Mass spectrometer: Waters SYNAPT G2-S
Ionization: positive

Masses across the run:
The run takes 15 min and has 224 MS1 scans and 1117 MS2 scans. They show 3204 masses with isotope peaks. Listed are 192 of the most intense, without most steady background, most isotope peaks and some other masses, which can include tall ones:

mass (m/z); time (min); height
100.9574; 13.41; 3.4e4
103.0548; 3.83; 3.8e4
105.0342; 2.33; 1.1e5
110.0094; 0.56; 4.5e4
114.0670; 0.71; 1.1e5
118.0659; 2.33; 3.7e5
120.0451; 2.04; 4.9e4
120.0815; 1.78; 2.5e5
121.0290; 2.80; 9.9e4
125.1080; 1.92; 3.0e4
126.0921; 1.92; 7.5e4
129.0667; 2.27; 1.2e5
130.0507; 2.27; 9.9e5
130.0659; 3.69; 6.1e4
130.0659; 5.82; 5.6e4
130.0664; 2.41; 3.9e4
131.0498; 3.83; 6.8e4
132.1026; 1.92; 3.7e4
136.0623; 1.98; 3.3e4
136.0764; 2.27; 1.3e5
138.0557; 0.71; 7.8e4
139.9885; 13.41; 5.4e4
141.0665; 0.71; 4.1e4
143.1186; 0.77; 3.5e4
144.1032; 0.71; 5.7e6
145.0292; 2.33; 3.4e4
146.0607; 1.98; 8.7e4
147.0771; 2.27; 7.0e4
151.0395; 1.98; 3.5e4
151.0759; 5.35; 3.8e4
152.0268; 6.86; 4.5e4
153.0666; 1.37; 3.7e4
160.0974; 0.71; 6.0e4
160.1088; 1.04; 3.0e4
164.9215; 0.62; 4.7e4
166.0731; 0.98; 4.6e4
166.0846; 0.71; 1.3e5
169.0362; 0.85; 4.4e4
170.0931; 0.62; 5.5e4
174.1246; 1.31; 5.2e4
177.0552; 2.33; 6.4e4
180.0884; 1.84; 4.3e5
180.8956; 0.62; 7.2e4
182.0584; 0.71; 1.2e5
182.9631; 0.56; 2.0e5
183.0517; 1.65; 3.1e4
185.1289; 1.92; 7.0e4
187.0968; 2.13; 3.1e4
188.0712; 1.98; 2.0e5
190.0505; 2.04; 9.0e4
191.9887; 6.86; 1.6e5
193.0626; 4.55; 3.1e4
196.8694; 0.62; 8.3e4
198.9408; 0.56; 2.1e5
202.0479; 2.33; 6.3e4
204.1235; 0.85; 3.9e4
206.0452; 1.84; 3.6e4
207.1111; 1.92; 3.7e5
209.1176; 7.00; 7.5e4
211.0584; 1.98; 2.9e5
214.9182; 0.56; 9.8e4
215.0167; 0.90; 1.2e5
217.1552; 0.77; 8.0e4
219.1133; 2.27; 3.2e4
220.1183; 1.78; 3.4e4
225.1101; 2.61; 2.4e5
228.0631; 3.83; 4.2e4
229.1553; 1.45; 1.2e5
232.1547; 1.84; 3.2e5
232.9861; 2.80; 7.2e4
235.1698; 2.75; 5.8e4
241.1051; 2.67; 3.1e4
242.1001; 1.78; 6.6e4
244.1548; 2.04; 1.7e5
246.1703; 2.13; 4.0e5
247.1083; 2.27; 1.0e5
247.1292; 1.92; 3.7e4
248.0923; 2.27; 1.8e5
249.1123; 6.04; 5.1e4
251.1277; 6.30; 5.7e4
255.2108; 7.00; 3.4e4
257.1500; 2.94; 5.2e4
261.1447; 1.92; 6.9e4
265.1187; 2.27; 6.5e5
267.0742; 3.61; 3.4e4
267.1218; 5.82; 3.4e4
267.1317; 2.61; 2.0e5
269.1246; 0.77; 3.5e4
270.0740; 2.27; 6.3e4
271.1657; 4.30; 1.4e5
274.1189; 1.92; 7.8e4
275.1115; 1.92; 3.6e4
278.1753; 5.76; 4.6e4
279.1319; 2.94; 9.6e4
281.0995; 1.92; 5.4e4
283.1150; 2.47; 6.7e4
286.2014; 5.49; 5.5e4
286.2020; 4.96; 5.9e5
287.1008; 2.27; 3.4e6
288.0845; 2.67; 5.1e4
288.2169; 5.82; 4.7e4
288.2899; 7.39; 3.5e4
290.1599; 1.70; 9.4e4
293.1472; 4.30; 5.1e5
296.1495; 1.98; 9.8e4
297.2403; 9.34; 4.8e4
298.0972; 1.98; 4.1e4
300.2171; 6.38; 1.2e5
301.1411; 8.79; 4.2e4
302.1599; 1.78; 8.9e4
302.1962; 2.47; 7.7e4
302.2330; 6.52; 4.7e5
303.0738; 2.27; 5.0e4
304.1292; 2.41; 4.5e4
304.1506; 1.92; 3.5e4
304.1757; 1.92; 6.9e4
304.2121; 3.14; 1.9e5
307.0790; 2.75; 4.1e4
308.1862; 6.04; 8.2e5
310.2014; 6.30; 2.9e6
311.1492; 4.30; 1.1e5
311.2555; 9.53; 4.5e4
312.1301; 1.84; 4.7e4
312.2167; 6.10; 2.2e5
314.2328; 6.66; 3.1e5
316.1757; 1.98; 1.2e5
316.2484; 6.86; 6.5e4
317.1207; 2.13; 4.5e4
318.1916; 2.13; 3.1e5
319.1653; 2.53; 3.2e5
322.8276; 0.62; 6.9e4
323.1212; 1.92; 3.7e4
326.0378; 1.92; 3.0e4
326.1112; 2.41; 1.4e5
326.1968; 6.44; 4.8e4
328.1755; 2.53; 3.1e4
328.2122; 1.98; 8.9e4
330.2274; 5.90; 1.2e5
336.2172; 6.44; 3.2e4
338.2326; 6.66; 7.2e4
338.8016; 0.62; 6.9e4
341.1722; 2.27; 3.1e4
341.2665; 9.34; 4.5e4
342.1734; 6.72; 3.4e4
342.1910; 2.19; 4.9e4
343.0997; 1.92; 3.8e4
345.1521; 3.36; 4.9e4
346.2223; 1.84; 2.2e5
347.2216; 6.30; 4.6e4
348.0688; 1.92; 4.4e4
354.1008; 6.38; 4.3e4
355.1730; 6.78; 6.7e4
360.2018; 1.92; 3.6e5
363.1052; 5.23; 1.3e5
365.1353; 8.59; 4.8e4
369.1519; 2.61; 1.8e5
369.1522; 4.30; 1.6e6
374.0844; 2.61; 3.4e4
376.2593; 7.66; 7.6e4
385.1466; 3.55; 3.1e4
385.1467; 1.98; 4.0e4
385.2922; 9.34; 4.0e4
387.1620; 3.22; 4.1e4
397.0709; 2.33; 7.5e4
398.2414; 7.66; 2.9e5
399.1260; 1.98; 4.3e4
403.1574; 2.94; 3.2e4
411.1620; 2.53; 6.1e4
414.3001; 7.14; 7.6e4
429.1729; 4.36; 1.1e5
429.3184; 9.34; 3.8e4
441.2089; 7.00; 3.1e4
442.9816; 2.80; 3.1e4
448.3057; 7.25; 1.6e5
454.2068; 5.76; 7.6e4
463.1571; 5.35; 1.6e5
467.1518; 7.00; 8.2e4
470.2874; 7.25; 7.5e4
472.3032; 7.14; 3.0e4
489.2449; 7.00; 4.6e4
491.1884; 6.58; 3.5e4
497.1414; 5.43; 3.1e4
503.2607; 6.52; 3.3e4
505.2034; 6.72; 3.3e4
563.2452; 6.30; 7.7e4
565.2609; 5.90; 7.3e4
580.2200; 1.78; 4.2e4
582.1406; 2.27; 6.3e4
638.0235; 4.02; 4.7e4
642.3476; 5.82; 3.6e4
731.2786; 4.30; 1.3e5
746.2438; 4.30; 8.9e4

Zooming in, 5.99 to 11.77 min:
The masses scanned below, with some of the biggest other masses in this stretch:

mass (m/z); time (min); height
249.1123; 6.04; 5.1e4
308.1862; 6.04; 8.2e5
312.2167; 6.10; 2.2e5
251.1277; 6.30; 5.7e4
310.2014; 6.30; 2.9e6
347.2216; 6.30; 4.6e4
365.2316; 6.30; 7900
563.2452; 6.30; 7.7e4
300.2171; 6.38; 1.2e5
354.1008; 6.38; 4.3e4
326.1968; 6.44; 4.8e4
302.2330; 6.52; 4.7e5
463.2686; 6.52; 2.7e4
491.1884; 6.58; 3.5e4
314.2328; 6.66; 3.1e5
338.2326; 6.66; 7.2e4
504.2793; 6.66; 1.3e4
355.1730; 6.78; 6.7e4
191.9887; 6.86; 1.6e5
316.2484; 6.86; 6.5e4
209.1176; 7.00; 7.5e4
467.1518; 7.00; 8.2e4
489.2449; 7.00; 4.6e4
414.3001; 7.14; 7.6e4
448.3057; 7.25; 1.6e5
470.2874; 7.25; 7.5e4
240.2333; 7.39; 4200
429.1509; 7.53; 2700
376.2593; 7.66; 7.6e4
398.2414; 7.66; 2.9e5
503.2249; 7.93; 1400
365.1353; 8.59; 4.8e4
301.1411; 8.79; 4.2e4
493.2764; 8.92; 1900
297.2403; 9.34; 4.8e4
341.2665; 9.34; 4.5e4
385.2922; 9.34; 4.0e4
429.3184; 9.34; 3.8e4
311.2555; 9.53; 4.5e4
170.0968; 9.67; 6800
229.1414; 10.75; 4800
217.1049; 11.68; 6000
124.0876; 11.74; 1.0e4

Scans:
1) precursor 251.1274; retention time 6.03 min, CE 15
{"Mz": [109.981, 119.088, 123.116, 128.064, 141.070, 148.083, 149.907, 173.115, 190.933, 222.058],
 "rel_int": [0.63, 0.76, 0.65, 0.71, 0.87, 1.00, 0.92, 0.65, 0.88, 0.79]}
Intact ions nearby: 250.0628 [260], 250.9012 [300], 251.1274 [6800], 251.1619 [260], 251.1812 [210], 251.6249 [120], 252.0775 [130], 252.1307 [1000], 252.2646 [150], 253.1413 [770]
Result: Ion formula probably C14H19O4+. Much of the strong signal is not assigned to this ion.

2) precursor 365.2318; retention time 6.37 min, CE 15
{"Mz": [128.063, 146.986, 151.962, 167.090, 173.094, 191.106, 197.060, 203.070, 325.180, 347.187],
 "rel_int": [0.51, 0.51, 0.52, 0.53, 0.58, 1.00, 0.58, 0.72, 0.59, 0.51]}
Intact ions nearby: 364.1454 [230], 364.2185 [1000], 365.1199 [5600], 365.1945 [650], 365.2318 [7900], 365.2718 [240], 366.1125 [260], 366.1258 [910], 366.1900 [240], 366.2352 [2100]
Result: Ion formula probably C21H33O5+. A better scan would help confirm this. Much of the strong signal is not assigned to this ion. The spectrum may be mixed.

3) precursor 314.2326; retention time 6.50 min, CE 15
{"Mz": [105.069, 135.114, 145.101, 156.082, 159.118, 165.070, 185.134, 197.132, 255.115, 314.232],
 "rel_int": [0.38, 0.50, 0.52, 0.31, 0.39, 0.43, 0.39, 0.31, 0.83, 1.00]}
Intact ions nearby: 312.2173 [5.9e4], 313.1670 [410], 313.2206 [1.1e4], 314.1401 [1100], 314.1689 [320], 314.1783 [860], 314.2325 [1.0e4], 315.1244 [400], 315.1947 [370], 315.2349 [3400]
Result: The ion is C17H32NO4+. A better scan would help confirm this. Much of the strong signal is not assigned to this ion.

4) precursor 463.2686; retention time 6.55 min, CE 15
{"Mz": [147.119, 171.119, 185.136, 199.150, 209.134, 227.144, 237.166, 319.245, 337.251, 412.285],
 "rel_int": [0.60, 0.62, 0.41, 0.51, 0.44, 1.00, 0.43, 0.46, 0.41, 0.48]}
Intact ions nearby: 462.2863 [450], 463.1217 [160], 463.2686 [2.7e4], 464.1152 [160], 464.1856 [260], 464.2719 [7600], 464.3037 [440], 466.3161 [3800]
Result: Ion formula probably C26H39O7+.

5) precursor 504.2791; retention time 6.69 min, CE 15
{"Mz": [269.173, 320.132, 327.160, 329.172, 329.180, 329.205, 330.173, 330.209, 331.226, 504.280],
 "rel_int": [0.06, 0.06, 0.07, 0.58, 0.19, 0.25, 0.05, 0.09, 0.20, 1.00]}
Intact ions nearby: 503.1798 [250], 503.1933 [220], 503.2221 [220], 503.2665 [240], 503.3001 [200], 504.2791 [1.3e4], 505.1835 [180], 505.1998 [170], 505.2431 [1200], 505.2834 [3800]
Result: No annotation.

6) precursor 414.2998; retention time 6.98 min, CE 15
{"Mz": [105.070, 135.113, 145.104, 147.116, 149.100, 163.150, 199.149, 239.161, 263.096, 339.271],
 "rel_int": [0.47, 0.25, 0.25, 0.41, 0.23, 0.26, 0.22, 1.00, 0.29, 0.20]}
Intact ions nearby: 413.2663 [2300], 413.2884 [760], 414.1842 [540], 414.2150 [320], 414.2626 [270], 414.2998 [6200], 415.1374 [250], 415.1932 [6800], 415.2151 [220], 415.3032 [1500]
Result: The ion is C26H40NO3+. A better scan would help confirm this.

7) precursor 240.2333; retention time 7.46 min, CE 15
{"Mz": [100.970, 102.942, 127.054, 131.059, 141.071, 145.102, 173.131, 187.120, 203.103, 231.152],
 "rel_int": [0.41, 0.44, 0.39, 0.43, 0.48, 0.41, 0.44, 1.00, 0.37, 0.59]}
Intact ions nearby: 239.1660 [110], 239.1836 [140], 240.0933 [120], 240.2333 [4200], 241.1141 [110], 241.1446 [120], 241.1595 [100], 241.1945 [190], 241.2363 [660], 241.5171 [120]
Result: The ion is C15H30NO+. A better scan would help confirm this. Much of the strong signal is not assigned to this ion.

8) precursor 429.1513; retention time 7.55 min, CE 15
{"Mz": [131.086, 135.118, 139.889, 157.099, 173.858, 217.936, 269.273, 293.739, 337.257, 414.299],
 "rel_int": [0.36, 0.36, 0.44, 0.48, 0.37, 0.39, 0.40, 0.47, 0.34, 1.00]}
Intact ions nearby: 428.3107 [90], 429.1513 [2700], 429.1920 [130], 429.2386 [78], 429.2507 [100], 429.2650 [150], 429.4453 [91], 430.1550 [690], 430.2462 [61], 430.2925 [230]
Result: By mass alone: 135.118 C10H15+, 131.086 C10H11+.

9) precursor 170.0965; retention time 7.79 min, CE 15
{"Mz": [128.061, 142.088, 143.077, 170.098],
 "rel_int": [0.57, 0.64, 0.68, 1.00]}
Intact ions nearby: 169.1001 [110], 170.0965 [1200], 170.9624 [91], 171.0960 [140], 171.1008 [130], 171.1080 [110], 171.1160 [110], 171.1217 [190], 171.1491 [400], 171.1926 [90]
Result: Ion formula probably C12H12N+. A better scan would help confirm this. The spectrum may be mixed.

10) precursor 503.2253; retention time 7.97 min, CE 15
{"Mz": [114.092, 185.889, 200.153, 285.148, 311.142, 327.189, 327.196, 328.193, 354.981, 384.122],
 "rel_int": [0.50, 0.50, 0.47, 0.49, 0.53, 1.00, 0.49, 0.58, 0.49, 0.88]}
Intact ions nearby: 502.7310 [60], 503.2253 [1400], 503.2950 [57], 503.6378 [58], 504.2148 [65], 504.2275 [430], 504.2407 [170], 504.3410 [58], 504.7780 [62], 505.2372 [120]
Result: Precursor loses C6H8O6 to 327.196. By mass alone: 114.092 C6H12NO+.

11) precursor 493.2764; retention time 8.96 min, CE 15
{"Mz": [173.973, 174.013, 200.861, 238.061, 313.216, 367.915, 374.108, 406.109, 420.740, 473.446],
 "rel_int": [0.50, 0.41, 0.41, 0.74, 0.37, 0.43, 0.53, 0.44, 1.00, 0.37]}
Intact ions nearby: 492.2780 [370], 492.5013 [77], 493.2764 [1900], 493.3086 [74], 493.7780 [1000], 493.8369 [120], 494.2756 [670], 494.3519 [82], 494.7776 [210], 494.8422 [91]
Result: Precursor loses C6H12O6 to 313.216. The spectrum may be mixed.

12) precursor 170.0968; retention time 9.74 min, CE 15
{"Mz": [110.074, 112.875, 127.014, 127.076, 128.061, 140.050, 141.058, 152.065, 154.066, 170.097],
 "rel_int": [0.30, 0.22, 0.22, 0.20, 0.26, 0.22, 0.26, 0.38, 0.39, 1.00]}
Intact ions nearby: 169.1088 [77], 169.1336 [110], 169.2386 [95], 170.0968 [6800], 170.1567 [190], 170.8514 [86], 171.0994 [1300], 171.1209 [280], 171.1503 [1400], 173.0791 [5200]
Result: Ion formula probably C12H12N+. Much of the strong signal is not assigned to this ion.

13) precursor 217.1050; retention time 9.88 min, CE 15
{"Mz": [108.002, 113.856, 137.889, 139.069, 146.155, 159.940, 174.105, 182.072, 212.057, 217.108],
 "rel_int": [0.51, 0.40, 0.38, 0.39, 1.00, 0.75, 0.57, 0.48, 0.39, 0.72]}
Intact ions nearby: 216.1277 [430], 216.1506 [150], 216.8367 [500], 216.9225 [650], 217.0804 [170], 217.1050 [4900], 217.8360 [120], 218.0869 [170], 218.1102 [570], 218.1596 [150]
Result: No annotation.

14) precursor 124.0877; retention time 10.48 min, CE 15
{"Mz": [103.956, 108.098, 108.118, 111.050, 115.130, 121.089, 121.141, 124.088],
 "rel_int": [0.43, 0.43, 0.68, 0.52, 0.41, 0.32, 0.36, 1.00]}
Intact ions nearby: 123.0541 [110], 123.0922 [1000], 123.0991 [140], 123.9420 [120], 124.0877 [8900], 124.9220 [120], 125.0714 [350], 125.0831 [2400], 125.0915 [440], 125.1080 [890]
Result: The ion is C6H10N3+. A better scan would help confirm this. Much of the strong signal is not assigned to this ion.

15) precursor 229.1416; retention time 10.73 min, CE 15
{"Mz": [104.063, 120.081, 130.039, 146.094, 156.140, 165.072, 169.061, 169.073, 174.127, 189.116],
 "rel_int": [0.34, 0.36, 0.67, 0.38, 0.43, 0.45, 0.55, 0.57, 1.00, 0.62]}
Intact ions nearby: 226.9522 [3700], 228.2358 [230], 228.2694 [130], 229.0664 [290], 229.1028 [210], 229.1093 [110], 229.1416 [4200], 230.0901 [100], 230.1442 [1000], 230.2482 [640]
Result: By mass alone: 120.081 C8H10N+. Often a marker: 120.081 (phenylalanine immonium); isomers are possible.

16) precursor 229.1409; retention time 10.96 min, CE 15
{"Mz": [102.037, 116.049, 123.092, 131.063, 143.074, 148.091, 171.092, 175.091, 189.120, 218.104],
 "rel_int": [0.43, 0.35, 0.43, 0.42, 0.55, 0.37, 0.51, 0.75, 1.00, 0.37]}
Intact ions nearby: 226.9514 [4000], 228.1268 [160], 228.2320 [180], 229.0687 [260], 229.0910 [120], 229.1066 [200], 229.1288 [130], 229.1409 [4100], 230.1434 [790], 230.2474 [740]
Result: By mass alone: 123.092 C7H11N2+.

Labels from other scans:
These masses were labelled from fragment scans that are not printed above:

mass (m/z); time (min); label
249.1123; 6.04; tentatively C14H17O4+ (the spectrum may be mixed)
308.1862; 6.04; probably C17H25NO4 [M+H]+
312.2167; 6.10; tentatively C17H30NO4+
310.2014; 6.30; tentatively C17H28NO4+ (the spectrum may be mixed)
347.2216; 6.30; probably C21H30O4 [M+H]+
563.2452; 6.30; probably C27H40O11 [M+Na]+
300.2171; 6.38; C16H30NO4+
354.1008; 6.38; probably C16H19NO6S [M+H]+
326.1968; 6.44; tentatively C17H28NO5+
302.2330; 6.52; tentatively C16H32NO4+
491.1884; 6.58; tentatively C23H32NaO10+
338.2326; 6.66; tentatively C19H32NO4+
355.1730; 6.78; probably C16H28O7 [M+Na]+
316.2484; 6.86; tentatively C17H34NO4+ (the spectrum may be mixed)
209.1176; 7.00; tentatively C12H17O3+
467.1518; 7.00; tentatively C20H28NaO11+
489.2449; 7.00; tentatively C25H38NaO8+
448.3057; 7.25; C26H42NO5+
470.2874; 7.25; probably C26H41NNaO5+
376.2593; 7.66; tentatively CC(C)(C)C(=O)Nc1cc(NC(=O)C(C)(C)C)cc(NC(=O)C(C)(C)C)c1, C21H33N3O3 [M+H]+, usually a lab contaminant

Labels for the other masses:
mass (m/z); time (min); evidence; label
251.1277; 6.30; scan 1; tentatively C14H19O4+ (the spectrum may be mixed)
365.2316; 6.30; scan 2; tentatively C21H33O5+ (the spectrum may be mixed)
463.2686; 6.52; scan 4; tentatively C26H39O7+
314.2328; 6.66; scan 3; probably C17H32NO4+ (the spectrum may be mixed)
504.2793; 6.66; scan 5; unlabelled
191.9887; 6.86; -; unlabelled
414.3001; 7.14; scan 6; probably C26H40NO3+
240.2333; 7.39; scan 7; probably C15H30NO+ (the spectrum may be mixed)
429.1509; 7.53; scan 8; unlabelled
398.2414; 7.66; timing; probably [M+Na]+ of the molecule that gives 376.2593 (C21H33N3O3), usually a lab contaminant
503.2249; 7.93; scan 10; unlabelled
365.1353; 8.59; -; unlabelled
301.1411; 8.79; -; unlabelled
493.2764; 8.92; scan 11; unlabelled
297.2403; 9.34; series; probably a PEG-type polymer or detergent, in a series with steps of C2H4O
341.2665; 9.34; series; probably a PEG-type polymer or detergent, in a series with steps of C2H4O
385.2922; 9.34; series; probably a PEG-type polymer or detergent, in a series with steps of C2H4O
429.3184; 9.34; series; probably a PEG-type polymer or detergent, in a series with steps of C2H4O
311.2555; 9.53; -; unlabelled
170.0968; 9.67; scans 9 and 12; tentatively C12H12N+ (the spectrum may be mixed)
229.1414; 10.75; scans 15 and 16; unlabelled
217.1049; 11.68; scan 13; unlabelled
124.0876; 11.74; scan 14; probably C6H10N3+ (the spectrum may be mixed)

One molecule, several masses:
- At 7.66 min, 2 masses probably come from one molecule, tentatively CC(C)(C)C(=O)Nc1cc(NC(=O)C(C)(C)C)cc(NC(=O)C(C)(C)C)c1 (C21H33N3O3), usually a lab contaminant: 376.2593 [M+H]+ and 398.2414 [M+Na]+.